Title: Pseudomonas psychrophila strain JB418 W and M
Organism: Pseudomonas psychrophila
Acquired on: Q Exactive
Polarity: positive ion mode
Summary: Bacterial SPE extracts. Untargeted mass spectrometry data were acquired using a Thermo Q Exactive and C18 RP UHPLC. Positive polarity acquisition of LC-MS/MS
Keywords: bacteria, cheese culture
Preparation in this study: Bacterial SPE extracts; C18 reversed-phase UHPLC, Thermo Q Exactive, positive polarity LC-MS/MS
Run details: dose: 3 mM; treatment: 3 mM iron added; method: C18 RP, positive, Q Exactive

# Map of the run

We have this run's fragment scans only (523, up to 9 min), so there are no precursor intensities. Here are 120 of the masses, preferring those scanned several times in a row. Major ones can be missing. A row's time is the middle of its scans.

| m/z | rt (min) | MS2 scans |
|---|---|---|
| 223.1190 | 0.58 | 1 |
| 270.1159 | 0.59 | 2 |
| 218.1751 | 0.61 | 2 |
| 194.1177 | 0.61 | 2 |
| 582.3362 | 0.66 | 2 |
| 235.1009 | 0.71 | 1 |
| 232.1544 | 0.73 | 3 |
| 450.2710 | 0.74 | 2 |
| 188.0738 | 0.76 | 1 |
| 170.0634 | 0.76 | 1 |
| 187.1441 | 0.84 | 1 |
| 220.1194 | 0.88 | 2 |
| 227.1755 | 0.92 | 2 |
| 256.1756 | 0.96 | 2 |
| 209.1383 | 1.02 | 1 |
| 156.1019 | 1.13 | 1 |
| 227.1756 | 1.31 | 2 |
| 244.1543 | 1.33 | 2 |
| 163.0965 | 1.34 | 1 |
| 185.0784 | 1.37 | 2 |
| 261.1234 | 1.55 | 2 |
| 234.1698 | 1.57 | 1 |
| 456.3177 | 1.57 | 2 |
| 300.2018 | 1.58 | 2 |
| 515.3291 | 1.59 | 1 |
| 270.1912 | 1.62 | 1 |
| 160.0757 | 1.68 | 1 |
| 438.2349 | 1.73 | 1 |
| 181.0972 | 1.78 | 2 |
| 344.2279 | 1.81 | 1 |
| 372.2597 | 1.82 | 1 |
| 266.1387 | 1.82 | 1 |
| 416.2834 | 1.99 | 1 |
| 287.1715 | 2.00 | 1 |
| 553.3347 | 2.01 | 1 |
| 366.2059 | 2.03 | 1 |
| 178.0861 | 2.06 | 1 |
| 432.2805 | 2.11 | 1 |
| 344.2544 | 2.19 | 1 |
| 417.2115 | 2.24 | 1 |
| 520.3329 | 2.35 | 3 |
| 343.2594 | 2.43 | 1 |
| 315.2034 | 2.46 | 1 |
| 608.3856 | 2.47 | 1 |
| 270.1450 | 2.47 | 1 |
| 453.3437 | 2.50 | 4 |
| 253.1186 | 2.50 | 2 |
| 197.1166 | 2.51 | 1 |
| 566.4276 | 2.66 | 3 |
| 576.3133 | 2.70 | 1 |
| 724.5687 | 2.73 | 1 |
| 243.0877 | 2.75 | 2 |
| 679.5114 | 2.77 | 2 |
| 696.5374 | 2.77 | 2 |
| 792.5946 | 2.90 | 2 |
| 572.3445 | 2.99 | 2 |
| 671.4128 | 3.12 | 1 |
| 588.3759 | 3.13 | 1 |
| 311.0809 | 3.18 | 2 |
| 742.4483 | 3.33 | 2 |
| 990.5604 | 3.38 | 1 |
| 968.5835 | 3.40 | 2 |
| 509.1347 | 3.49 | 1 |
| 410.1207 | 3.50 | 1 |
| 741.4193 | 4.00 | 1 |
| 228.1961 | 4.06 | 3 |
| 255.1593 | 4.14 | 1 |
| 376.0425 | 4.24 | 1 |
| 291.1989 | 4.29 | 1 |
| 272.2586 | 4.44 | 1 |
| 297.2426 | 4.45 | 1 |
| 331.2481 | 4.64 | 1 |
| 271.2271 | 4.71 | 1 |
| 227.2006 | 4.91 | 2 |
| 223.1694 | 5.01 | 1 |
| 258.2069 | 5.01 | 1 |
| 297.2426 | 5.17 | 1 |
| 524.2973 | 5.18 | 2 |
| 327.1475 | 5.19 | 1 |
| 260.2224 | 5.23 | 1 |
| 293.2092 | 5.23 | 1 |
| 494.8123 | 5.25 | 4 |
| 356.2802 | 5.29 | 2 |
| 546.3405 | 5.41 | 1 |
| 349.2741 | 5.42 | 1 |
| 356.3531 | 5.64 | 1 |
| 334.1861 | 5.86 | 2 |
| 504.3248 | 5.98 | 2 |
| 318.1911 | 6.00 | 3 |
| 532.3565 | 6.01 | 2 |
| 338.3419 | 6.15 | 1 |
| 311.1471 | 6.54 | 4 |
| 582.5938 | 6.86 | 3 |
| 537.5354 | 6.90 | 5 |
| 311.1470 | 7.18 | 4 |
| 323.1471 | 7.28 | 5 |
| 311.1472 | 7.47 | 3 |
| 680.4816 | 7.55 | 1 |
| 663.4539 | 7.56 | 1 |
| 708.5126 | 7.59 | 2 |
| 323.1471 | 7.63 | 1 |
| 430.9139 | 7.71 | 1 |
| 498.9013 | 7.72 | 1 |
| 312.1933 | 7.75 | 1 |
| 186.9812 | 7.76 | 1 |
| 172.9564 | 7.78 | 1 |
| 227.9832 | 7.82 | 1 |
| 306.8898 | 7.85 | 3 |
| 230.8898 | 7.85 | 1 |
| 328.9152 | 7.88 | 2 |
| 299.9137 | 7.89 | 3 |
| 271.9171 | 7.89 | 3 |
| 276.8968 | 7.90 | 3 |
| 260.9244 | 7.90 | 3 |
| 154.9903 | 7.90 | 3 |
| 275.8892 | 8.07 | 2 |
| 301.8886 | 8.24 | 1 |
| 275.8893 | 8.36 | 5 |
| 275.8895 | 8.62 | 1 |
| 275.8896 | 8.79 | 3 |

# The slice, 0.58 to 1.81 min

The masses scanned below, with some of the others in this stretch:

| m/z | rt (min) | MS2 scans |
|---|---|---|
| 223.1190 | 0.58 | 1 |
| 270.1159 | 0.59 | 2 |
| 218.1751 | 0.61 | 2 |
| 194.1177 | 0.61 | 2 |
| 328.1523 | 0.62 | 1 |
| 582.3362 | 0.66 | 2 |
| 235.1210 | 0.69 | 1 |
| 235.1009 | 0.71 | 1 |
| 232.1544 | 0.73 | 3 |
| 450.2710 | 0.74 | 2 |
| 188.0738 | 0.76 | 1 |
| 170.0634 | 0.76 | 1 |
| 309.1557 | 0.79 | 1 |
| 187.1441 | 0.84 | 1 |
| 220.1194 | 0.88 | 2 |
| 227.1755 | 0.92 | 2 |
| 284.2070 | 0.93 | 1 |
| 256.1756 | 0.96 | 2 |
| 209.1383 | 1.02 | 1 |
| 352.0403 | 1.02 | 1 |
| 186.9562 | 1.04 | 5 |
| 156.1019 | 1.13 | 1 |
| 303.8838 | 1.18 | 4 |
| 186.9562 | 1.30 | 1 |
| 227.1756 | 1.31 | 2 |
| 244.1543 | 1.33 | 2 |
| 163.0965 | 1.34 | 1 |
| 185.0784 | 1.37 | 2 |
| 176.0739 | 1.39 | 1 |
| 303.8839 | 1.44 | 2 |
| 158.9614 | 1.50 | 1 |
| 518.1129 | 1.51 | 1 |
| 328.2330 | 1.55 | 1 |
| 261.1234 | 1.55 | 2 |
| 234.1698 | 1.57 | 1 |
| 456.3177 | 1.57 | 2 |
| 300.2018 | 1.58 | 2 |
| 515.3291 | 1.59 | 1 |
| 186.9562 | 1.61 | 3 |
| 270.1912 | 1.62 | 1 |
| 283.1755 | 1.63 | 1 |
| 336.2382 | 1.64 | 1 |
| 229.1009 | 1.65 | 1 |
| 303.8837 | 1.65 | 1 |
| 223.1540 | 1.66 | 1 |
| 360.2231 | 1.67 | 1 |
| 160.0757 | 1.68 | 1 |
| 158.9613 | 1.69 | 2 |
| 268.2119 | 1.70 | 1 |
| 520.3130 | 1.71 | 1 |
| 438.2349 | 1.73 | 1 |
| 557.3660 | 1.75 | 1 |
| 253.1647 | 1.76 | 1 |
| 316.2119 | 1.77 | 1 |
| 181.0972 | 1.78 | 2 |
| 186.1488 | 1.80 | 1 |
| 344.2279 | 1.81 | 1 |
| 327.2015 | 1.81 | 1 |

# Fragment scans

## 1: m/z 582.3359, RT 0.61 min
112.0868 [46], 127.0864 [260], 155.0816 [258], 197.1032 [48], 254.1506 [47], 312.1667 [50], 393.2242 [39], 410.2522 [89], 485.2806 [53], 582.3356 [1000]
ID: By mass alone: 155.0816 C7H11N2O2+, 127.0864 C6H11N2O+, 112.0868 C5H10N3+. Formula: undetermined. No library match.

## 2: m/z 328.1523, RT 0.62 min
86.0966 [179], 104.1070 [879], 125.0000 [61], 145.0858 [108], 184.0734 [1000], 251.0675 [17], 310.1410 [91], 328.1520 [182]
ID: Tentatively the lipid LPC 4:0 (C12H26NO7P, [M+H]+).
Peak formulas, by exact mass:
86.0966 C5H12N+
104.1070 C5H14NO+
125.0000 C2H6O4P+
145.0858 C7H13O3+
184.0734 C5H15NO4P+
310.1410 C12H25NO6P+ (H2O lost)
328.1520 C12H27NO7P+ precursor

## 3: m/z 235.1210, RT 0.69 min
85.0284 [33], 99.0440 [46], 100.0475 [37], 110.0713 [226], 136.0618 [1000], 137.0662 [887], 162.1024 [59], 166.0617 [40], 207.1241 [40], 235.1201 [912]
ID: By mass alone: 110.0713 C5H8N3+. Commonly read as 110.0713 (histidine immonium), though other structures fit. Formula: undetermined. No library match.

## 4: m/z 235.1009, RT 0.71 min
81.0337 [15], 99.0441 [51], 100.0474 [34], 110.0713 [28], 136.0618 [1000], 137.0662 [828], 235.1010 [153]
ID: By mass alone: 136.0618 C5H6N5+, 99.0441 C5H7O2+. Commonly read as 136.0618 (protonated adenine), though other structures fit. Formula: undetermined. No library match.

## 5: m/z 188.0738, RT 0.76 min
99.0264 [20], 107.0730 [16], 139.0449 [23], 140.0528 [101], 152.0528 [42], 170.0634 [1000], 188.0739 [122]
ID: Ion C8H14NO2S+, likely [M+H]+ of C8H13NO2S; structure open. Class: Azoles.
Peak formulas, by exact mass:
140.0528 C7H10NS+ (CH4O2 lost)
152.0528 C8H10NS+ (2 H2O lost)
170.0634 C8H12NOS+ (H2O lost)
188.0739 C8H14NO2S+ precursor

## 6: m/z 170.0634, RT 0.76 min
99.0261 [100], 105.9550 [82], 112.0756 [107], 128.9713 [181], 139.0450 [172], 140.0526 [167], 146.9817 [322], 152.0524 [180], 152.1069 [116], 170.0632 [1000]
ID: Ion formula C8H12NOS+; adduct and structure open. This ion alone may not settle the call.

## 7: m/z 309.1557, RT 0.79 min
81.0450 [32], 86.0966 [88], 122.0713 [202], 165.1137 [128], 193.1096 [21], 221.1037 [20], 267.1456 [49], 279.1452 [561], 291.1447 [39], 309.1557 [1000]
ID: Tentative composition C14H21N4O4+.
Peak formulas, by exact mass:
81.0450 C4H5N2+
86.0966 C5H12N+
122.0713 C6H8N3+
165.1137 C8H13N4+
267.1456 C12H19N4O3+ (C2H2O lost)
279.1452 C13H19N4O3+ (CH2O lost)
291.1447 C14H19N4O3+ (H2O lost)
309.1557 C14H21N4O4+ precursor

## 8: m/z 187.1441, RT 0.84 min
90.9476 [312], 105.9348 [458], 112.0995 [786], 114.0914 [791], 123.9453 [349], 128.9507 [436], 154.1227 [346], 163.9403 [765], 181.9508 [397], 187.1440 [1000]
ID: Ion C9H19N2O2+, likely [M+H]+ of C9H18N2O2; structure open. Some main peaks are unassigned, so the spectrum may be mixed.

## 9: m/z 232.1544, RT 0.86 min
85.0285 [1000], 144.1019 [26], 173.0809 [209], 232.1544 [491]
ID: Ion formula C11H22NO4+; adduct and structure open.
Peak formulas, by exact mass:
85.0285 C4H5O2+
173.0809 C8H13O4+ (C3H9N lost)
232.1544 C11H22NO4+ precursor

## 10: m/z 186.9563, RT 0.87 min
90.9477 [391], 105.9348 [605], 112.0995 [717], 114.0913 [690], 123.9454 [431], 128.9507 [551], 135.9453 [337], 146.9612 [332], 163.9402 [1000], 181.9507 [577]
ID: Reads as inorganic or metal-containing ion.

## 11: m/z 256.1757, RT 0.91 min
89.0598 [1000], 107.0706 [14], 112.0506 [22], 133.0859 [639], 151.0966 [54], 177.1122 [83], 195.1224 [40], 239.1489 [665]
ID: [M+NH4]+ of C10H22O6: pentaethylene glycol, OCCOCCOCCOCCOCCO. Class: Organooxygen compounds.
Ranked candidates for C10H22O6 [M+NH4]+:
91% pentaethylene glycol, OCCOCCOCCOCCOCCO
9% none of these
Peak formulas, by exact mass:
89.0598 C4H9O2+
133.0859 C6H13O3+
151.0966 C6H15O4+
177.1122 C8H17O4+
195.1224 C8H19O5+ (C2H7NO lost)
239.1489 C10H23O6+ (NH3 lost)

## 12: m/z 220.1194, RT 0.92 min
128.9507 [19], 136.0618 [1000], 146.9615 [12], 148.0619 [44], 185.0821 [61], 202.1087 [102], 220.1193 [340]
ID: [M+H]+ of C10H13N5O: Zeatin, CC(=CCNc1nc[nH]c2ncnc1-2)CO. Class: Imidazopyrimidines.
Ranked candidates for C10H13N5O [M+H]+:
93% Zeatin, CC(=CCNc1nc[nH]c2ncnc1-2)CO
7% none of these
Peak formulas, by exact mass:
136.0618 C5H6N5+ protonated adenine
148.0619 C6H6N5+ (C4H8O lost)
185.0821 C10H9N4+ (H2O + NH3 lost)
202.1087 C10H12N5+ (H2O lost)
220.1193 C10H14N5O+ precursor

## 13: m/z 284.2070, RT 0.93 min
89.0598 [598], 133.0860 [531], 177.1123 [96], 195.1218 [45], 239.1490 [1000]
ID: Tentatively 3,6,9,12,15-Pentaoxaheptadecan-1-ol, CCOCCOCCOCCOCCOCCO (C12H26O6, [M+NH4]+). Class: Organooxygen compounds.
Ranked candidates for C12H26O6 [M+NH4]+:
55% 3,6,9,12,15-Pentaoxaheptadecan-1-ol, CCOCCOCCOCCOCCOCCO
45% none of these
Peak formulas, by exact mass:
89.0598 C4H9O2+
133.0860 C6H13O3+
195.1218 C8H19O5+ (C4H11NO lost)
239.1490 C10H23O6+ (C2H7N lost)

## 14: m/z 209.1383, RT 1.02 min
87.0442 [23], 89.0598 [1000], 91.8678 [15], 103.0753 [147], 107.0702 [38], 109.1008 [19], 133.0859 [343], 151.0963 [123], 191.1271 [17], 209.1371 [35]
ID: Ion C9H21O5+, likely [M+H]+ of C9H20O5; structure open. Class: Organooxygen compounds.
Ranked candidates for C9H20O5 [M+H]+:
16% 2-[2-[2-(2-hydroxyethoxy)ethoxy]ethoxy]propan-1-ol, CC(CO)OCCOCCOCCO (in silico)
6% COCCOCCOCCOCCO
78% none of these
Peak formulas, by exact mass:
89.0598 C4H9O2+
103.0753 C5H11O2+
133.0859 C6H13O3+ (C3H8O2 lost)
151.0963 C6H15O4+ (C3H6O lost)
209.1371 C9H21O5+ precursor

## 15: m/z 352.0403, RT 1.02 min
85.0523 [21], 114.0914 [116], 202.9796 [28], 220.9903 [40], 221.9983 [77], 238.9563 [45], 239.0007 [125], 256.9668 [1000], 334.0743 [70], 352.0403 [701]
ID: By mass alone: 114.0914 C6H12NO+. Candidate ion formulas, none certain: C9H16NNaO10P+ 0.27; C16H15ClNO4S+ 0.08. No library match.

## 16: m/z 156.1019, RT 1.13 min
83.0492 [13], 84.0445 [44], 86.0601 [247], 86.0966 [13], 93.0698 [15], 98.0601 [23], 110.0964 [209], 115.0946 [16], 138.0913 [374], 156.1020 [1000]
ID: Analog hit: 5-aminolevulinic acid | NCC(=O)CCC(=O)O | [M+H-H2O]+ | delta +42.0470 | +C3H6. That gives C8H14NO2+. The formula is firmer than the structure.
Peak formulas, by exact mass:
84.0445 C4H6NO+ (C4H8O lost)
86.0601 C4H8NO+ (C4H6O lost)
110.0964 C7H12N+ (CH2O2 lost)
138.0913 C8H12NO+ (H2O lost)
156.1020 C8H14NO2+ precursor

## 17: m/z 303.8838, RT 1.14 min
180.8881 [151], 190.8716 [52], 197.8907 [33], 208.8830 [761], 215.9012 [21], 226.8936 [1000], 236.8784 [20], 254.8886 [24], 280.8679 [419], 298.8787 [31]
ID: Reads as inorganic or metal-containing ion.

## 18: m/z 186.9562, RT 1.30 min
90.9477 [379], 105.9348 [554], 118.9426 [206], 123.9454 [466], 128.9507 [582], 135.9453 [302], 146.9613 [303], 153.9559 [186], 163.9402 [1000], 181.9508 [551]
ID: Reads as inorganic or metal-containing ion.

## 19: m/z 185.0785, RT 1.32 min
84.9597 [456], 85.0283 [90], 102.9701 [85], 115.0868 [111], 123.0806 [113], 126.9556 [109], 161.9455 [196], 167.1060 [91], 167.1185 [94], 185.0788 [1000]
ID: Ion formula C7H14NaO4+; adduct and structure open. This ion alone may not settle the call.

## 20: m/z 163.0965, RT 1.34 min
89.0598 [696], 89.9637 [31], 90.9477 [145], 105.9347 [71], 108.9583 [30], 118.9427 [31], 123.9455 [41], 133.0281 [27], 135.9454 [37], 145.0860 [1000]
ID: Ion C7H15O4+, likely [M+H]+ of C7H14O4; structure open.
Ranked candidates for C7H14O4 [M+H]+:
38% 1-butyrylglycerol, CCCC(=O)OCC(O)CO
62% none of these
Peak formulas, by exact mass:
89.0598 C4H9O2+ (C3H6O2 lost)
145.0860 C7H13O3+ (H2O lost)

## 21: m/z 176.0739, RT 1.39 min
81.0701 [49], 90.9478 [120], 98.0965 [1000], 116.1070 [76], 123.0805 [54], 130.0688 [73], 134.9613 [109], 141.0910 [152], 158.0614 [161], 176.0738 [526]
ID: Ion formula C7H14NO2S+; adduct and structure open.
Peak formulas, by exact mass:
81.0701 C6H9+ (CH5NO2S lost)
98.0965 C6H12N+ (CH2O2S lost)
116.1070 C6H14NO+ (COS lost)
130.0688 C6H12NS+ (CH2O2 lost)
176.0738 C7H14NO2S+ precursor

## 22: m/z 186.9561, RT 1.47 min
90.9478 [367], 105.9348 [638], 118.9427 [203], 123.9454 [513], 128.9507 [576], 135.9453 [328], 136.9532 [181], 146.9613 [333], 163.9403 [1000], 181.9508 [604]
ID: Reads as inorganic or metal-containing ion.

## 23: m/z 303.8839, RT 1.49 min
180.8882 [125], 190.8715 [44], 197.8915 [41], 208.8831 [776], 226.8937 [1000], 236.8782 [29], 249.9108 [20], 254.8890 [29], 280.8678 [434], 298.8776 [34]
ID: Reads as inorganic or metal-containing ion.

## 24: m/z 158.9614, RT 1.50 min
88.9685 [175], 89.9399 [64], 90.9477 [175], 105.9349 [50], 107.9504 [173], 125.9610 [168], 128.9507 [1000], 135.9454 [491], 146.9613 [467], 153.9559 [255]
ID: Reads as salt cluster ion.

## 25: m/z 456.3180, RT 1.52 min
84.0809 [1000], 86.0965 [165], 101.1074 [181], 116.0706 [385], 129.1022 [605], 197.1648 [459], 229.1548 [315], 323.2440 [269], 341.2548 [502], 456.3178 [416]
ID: Ion C22H42N5O5+, likely [M+H]+ of C22H41N5O5; structure open.
Ranked candidates for C22H41N5O5 [M+H]+:
9% CC(C)CC(NC(=O)C(NC(=O)C(N)CCCCN)C(C)C)C(=O)N1CCCC1C(=O)O (in silico)
3% CCC(C)C(NC(=O)C(NC(=O)C(N)CCCCN)C(C)C)C(=O)N1CCCC1C(=O)O (in silico)
88% none of these
Peak formulas, by exact mass:
84.0809 C5H10N+
86.0965 C5H12N+
101.1074 C5H13N2+
116.0706 C5H10NO2+
129.1022 C6H13N2O+
197.1648 C11H21N2O+
229.1548 C11H21N2O3+
323.2440 C17H31N4O2+
341.2548 C17H33N4O3+
456.3178 C22H42N5O5+ precursor

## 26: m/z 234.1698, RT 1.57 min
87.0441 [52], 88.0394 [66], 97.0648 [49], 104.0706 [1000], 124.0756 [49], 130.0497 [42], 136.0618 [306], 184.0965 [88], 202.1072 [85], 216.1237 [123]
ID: Tentative composition C11H24NO4+.
Peak formulas, by exact mass:
87.0441 C4H7O2+
88.0394 C3H6NO2+
97.0648 C6H9O+
104.0706 C4H10NO2+
124.0756 C7H10NO+

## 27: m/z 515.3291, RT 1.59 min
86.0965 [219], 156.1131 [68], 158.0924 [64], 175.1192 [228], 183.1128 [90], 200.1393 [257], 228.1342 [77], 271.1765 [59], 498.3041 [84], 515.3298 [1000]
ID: Ion C22H43N8O6+, likely [M+H]+ of C22H42N8O6; structure open. Class: Polypeptides.
Peak formulas, by exact mass:
86.0965 C5H12N+
156.1131 C7H14N3O+
158.0924 C6H12N3O2+
175.1192 C6H15N4O2+
183.1128 C9H15N2O2+
200.1393 C9H18N3O2+
228.1342 C10H18N3O3+
271.1765 C12H23N4O3+
498.3041 C22H40N7O6+ (NH3 lost)
515.3298 C22H43N8O6+ precursor

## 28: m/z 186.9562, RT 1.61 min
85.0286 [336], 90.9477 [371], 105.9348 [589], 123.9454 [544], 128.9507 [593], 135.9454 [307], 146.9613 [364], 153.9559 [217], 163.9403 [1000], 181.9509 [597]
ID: Reads as inorganic or metal-containing ion.

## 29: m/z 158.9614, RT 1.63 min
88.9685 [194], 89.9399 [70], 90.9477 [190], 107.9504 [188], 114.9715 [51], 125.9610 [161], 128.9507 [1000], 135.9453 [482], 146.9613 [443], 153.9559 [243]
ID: Reads as salt cluster ion.

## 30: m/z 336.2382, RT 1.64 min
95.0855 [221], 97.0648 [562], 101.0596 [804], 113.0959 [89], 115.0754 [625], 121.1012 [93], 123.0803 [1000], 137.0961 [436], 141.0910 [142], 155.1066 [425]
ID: Ion C16H34NO6+, likely [M+NH4]+ of C16H30O6; structure open.
Peak formulas, by exact mass:
95.0855 C7H11+
97.0648 C6H9O+
101.0596 C5H9O2+
113.0959 C7H13O+
115.0754 C6H11O2+
121.1012 C9H13+
123.0803 C8H11O+
137.0961 C9H13O+
141.0910 C8H13O2+
155.1066 C9H15O2+

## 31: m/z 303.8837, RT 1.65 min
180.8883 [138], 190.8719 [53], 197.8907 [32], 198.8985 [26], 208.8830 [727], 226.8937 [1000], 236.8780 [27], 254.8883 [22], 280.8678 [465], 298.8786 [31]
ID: Reads as inorganic or metal-containing ion.

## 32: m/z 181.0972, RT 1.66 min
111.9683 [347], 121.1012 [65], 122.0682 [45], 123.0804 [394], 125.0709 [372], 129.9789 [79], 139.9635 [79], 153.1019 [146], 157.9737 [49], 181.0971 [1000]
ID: Tentative composition C9H13N2O2+. Possibly formed in the source.
Peak formulas, by exact mass:
123.0804 C8H11O+ (CH2N2O lost)
125.0709 C6H9N2O+ (C3H4O lost)
153.1019 C8H13N2O+ (CO lost)
181.0971 C9H13N2O2+ precursor

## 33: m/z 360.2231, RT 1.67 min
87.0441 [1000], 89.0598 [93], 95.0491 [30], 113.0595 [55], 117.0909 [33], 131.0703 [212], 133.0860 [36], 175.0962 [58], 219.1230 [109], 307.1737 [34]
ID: By mass alone: 131.0703 C6H11O3+, 113.0595 C6H9O2+, 89.0598 C4H9O2+, 87.0441 C4H7O2+. Formula: undetermined. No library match.

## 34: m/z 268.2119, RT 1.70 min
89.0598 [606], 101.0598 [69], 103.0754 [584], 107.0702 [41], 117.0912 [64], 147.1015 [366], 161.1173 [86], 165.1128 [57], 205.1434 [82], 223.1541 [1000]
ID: Ion C12H30NO5+, likely [M+NH4]+ of C12H26O5; structure open. Class: Organooxygen compounds.
Peak formulas, by exact mass:
89.0598 C4H9O2+
101.0598 C5H9O2+
103.0754 C5H11O2+
107.0702 C4H11O3+
117.0912 C6H13O2+
147.1015 C7H15O3+
165.1128 C7H17O4+
205.1434 C10H21O4+
223.1541 C10H23O5+ (C2H7N lost)

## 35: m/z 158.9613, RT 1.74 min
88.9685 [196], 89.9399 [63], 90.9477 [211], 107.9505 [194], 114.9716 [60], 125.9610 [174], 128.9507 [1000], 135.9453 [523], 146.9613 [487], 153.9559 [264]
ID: Reads as salt cluster ion.

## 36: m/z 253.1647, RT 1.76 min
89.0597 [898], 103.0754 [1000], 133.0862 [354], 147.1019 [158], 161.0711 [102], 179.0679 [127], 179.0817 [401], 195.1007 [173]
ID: [M+H]+ of C11H24O6, probably 2,5,8,11,14-Pentaoxahexadecan-16-ol, COCCOCCOCCOCCOCCO. Class: Organooxygen compounds.
Ranked candidates for C11H24O6 [M+H]+:
81% 2,5,8,11,14-Pentaoxahexadecan-16-ol, COCCOCCOCCOCCOCCO
19% none of these
Peak formulas, by exact mass:
89.0597 C4H9O2+
103.0754 C5H11O2+
133.0862 C6H13O3+
147.1019 C7H15O3+

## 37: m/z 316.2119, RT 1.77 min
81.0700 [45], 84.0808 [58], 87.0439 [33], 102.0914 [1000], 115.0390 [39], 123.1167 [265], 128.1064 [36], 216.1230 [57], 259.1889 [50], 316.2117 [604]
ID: Ion C16H30NO5+, likely [M+H]+ of C16H29NO5; structure open. Class: Fatty Acyls.
Ranked candidates for C16H29NO5 [M+H]+:
11% COC(=O)CCC(=O)OCCN1C(C)(C)CC(O)CC1(C)C
3% CC1(C)CC(OC(=O)CCCC(=O)O)CC(C)(C)N1CCO (in silico)
3% COC(=O)CCC(=O)OC1CC(C)(C)N(CCO)C(C)(C)C1 (in silico)
83% none of these
Peak formulas, by exact mass:
81.0700 C6H9+
84.0808 C5H10N+
102.0914 C5H12NO+
123.1167 C9H15+
216.1230 C10H18NO4+
316.2117 C16H30NO5+ precursor

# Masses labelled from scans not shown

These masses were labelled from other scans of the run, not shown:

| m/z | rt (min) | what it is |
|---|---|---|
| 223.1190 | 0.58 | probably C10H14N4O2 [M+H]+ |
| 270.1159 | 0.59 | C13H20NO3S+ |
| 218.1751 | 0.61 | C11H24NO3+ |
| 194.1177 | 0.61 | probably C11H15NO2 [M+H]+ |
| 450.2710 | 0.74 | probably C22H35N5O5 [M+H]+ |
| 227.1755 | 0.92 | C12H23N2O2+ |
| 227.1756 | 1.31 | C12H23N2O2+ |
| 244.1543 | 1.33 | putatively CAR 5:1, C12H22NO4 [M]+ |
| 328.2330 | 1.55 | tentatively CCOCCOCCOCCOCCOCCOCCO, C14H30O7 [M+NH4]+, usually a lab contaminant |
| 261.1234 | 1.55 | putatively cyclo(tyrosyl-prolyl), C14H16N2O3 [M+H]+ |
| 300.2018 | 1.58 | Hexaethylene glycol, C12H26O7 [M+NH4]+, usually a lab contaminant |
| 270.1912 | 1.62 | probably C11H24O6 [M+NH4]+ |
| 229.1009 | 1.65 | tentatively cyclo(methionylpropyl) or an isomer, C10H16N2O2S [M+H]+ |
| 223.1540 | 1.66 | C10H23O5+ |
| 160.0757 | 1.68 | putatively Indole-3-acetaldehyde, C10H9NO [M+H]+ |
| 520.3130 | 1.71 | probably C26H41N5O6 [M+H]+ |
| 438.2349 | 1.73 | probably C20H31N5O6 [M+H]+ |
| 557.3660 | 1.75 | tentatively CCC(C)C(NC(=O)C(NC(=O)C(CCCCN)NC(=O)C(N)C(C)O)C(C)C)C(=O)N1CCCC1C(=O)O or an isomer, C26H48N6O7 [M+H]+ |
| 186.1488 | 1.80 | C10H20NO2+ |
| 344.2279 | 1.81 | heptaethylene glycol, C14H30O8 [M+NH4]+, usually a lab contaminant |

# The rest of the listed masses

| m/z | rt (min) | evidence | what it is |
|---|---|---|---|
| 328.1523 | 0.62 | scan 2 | tentatively LPC 4:0, C12H26NO7P [M+H]+ |
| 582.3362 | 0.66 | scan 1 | unlabelled |
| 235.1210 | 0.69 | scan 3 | unlabelled |
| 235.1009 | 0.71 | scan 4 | unlabelled |
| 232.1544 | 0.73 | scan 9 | C11H22NO4+ |
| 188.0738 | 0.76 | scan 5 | probably C8H13NO2S [M+H]+ |
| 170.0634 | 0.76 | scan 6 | probably C8H12NOS+ |
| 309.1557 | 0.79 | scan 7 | tentatively C14H21N4O4+ |
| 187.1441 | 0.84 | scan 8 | probably C9H18N2O2 [M+H]+ (the spectrum may be mixed) |
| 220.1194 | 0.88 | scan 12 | Zeatin, C10H13N5O [M+H]+ |
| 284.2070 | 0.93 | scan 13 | tentatively 3,6,9,12,15-Pentaoxaheptadecan-1-ol, C12H26O6 [M+NH4]+, usually a lab contaminant |
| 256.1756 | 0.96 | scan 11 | pentaethylene glycol, C10H22O6 [M+NH4]+, usually a lab contaminant |
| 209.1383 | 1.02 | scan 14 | probably C9H20O5 [M+H]+ |
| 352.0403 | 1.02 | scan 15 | unlabelled |
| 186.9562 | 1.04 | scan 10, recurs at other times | probably an inorganic or metal-containing ion (perhaps background, or a peak's tail) |
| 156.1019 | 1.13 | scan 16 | C8H14NO2+ |
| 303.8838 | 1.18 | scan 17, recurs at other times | probably an inorganic or metal-containing ion (perhaps background, or a peak's tail) |
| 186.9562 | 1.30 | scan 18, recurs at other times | probably an inorganic or metal-containing ion (perhaps background, or a peak's tail) |
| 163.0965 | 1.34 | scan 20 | probably C7H14O4 [M+H]+ |
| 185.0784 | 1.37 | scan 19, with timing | probably [M+Na]+ of the molecule that gives 163.0965 (C7H14O4) |
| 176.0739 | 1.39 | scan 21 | C7H14NO2S+ |
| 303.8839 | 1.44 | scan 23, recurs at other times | probably an inorganic or metal-containing ion (perhaps background, or a peak's tail) |
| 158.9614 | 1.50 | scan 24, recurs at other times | probably a salt cluster ion (perhaps background, or a peak's tail) |
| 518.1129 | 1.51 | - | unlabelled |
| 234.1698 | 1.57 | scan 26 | tentatively C11H24NO4+ |
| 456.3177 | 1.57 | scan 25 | probably C22H41N5O5 [M+H]+ |
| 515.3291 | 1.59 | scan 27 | probably C22H42N8O6 [M+H]+ |
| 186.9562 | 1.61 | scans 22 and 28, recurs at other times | probably an inorganic or metal-containing ion (perhaps background, or a peak's tail) |
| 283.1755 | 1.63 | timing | probably [M+H]+ of the molecule that gives 300.2018 (Hexaethylene glycol), usually a lab contaminant |
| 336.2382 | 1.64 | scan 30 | probably C16H30O6 [M+NH4]+ |
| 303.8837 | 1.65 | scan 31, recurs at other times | probably an inorganic or metal-containing ion (perhaps background, or a peak's tail) |
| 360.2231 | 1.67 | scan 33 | unlabelled |
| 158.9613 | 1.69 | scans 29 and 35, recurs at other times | probably a salt cluster ion (perhaps background, or a peak's tail) |
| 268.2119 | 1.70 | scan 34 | probably C12H26O5 [M+NH4]+ |
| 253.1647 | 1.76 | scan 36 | likely 2,5,8,11,14-Pentaoxahexadecan-16-ol, C11H24O6 [M+H]+, usually a lab contaminant |
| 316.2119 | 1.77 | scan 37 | probably C16H29NO5 [M+H]+ |
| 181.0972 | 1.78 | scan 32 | tentatively C9H13N2O2+ |
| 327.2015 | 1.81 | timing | probably [M+H]+ of the molecule that gives 344.2279 (heptaethylene glycol), usually a lab contaminant |

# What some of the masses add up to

- At 1.34 min, 2 masses probably come from one molecule, C7H14O4: 163.0965 [M+H]+ and 185.0784 [M+Na]+.
- At 1.58 min, 2 masses probably come from one molecule, Hexaethylene glycol (C12H26O7), usually a lab contaminant: 300.2018 [M+NH4]+ and 283.1755 [M+H]+.
- At 1.81 min, 2 masses probably come from one molecule, heptaethylene glycol (C14H30O8), usually a lab contaminant: 344.2279 [M+NH4]+ and 327.2015 [M+H]+.